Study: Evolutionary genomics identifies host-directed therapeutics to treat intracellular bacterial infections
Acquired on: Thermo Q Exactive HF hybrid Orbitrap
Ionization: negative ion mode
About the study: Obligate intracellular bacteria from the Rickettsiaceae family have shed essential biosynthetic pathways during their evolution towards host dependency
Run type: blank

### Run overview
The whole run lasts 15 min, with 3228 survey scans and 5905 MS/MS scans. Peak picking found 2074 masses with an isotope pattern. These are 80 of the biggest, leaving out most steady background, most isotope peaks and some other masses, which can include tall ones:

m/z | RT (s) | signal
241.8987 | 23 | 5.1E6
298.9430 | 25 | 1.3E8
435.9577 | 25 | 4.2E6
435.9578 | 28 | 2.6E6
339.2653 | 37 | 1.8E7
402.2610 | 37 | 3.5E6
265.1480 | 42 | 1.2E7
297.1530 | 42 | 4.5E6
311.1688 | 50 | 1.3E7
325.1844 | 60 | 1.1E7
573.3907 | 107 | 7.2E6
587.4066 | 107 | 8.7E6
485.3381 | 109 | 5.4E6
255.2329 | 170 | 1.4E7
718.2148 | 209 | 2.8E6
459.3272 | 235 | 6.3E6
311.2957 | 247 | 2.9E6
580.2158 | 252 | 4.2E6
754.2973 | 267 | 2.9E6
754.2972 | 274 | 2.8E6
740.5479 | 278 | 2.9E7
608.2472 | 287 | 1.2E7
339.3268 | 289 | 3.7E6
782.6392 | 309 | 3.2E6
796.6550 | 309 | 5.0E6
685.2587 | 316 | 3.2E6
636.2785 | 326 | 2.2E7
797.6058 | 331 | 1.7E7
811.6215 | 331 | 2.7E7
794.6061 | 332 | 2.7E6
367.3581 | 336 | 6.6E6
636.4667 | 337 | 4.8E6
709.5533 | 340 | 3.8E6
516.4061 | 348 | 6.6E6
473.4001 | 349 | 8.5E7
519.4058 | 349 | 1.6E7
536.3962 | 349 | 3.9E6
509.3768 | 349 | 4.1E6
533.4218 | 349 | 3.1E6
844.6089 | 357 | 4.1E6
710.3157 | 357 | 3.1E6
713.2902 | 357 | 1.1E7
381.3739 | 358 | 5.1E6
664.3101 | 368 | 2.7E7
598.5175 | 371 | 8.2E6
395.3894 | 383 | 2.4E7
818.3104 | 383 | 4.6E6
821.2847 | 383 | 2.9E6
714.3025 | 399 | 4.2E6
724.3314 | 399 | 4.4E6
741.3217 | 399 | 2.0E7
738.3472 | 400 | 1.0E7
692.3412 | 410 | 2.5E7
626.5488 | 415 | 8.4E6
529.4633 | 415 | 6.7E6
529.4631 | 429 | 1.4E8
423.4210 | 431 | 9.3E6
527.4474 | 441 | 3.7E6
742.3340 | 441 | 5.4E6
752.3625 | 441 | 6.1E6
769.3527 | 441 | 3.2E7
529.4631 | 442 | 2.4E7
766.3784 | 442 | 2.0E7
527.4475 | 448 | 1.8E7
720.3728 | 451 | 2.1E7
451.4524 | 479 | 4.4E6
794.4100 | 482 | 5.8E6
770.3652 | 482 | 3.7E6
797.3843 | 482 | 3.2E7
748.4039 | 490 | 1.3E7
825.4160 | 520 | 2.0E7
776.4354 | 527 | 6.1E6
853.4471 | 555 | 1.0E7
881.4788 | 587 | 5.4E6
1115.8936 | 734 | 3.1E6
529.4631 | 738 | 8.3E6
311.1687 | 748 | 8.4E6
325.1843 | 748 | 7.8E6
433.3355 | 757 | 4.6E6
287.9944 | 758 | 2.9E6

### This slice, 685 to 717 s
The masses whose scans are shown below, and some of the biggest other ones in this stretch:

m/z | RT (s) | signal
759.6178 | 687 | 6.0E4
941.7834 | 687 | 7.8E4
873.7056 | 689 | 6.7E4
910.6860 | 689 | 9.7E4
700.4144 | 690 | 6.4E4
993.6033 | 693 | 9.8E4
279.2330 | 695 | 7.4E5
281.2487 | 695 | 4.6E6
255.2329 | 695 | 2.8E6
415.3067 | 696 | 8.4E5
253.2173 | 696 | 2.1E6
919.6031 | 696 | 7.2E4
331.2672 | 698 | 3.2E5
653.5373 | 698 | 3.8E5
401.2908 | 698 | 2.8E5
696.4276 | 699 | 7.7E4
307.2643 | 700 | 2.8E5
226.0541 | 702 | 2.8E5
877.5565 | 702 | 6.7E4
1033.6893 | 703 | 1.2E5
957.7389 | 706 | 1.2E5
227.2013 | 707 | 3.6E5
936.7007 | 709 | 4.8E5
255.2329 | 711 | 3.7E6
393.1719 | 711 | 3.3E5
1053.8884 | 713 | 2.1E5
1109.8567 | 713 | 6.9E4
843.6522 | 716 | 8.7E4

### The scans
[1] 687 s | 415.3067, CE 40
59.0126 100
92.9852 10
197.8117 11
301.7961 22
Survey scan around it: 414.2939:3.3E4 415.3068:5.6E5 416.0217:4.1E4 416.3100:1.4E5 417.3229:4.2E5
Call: Best ion formula, uncertain: C23H43O6-.

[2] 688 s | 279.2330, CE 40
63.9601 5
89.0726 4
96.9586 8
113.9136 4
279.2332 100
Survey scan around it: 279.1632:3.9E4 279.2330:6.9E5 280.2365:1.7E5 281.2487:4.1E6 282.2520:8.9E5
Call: Best ion formula, uncertain: C18H31O2-.

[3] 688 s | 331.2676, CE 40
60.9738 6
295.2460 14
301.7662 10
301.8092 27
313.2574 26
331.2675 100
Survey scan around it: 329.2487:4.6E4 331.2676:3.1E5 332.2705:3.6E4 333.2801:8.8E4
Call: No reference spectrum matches. Formula: undetermined. Losses from the precursor: H2O to 313.2574, 2 H2O to 295.2460.

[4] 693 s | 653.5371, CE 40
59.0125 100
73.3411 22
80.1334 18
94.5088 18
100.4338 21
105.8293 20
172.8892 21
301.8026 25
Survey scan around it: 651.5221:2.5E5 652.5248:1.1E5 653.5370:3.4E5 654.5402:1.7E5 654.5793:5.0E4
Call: Best ion formula, uncertain: C39H73O7-. A better scan would help confirm this. Some main peaks are unassigned, so the spectrum may be mixed.

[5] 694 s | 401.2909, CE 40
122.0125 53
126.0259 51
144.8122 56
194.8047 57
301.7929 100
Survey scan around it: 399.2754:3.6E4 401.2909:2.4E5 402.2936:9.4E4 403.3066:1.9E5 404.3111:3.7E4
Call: Best ion formula, uncertain: C22H41O6-. A better scan would help confirm this. Some main peaks are unassigned, so the spectrum may be mixed.

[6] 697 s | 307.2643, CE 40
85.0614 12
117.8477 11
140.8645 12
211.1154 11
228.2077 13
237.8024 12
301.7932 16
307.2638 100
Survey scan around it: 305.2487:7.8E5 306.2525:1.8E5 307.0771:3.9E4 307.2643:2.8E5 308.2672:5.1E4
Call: Best ion formula, uncertain: C20H35O2-. A better scan would help confirm this.

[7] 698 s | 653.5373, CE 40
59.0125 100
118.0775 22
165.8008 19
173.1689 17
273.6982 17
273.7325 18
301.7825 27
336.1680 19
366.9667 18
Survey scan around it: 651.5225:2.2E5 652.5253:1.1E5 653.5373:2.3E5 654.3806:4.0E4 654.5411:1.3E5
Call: Best ion formula, uncertain: C39H73O7-. A better scan would help confirm this. Some main peaks are unassigned, so the spectrum may be mixed.

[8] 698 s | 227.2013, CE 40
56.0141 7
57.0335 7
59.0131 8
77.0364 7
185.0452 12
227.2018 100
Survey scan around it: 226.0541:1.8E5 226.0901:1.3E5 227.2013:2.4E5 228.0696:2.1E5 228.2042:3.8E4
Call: Best ion formula, uncertain: C14H27O2-.

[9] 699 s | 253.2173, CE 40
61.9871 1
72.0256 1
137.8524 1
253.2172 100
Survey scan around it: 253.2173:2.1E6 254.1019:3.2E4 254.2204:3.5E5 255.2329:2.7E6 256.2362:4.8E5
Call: Best ion formula, uncertain: C16H29O2-.

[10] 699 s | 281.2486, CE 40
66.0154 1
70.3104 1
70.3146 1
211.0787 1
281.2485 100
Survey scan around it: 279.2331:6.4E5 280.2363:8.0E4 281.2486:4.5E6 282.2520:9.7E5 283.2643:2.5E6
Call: Best ion formula, uncertain: C18H33O2-. A better scan would help confirm this.

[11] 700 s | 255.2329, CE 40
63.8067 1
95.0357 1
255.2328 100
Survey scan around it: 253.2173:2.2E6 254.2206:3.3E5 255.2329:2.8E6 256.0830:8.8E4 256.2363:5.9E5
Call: Best ion formula, uncertain: C16H31O2-. A better scan would help confirm this.

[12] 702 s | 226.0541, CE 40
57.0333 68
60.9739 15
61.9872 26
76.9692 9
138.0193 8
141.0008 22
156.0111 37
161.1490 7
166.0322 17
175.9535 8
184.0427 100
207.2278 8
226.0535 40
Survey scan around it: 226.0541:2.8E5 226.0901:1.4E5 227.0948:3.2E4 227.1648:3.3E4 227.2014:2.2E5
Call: Best ion formula, uncertain: C10H12NO3S-. This spectrum alone may not be enough to confirm it.

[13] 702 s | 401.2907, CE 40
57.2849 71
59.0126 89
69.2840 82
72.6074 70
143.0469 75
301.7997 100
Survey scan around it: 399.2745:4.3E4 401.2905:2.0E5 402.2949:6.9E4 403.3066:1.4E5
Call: Best ion formula, uncertain: C22H41O6-. Some main peaks are unassigned, so the spectrum may be mixed.

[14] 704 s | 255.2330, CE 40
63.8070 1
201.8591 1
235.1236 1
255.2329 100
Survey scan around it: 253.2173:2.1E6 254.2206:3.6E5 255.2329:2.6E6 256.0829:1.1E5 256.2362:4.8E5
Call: Best ion formula, uncertain: C16H31O2-. A better scan would help confirm this.

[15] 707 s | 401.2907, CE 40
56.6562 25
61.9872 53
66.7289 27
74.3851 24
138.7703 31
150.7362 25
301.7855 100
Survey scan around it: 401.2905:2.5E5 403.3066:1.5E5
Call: Best ion formula, uncertain: C22H41O6-. A better scan would help confirm this. Some main peaks are unassigned, so the spectrum may be mixed.

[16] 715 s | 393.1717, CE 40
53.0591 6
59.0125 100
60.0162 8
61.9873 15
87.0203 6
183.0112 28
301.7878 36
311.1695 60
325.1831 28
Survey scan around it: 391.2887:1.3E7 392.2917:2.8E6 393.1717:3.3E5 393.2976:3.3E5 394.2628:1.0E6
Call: Best ion formula, uncertain: C19H30NaO5S-. Another ion of the same compound would help confirm this. The spectrum may be mixed.

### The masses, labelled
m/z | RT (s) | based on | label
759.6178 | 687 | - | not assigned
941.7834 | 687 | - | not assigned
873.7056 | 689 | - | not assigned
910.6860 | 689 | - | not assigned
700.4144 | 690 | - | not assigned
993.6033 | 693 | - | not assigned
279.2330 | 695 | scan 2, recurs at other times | tentatively C18H31O2- (perhaps background, or a peak's tail)
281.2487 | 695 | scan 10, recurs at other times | tentatively C18H33O2- (perhaps background, or a peak's tail)
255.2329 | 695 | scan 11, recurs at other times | tentatively C16H31O2- (perhaps background, or a peak's tail)
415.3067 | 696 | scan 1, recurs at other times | tentatively C23H43O6- (perhaps background, or a peak's tail)
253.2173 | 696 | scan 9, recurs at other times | tentatively C16H29O2- (perhaps background, or a peak's tail)
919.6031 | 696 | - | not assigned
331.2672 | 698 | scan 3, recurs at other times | not assigned (perhaps background, or a peak's tail)
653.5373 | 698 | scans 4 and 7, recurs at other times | tentatively C39H73O7- (the spectrum may be mixed) (perhaps background, or a peak's tail)
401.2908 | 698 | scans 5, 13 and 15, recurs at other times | tentatively C22H41O6- (the spectrum may be mixed) (perhaps background, or a peak's tail)
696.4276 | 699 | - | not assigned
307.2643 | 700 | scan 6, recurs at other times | tentatively C20H35O2- (perhaps background, or a peak's tail)
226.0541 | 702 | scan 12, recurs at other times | tentatively C10H12NO3S- (perhaps background, or a peak's tail)
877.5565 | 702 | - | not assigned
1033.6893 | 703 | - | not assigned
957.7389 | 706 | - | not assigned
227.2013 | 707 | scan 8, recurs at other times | tentatively C14H27O2- (perhaps background, or a peak's tail)
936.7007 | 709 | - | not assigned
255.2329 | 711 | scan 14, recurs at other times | tentatively C16H31O2- (perhaps background, or a peak's tail)
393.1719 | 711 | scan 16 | tentatively C19H30NaO5S- (the spectrum may be mixed)
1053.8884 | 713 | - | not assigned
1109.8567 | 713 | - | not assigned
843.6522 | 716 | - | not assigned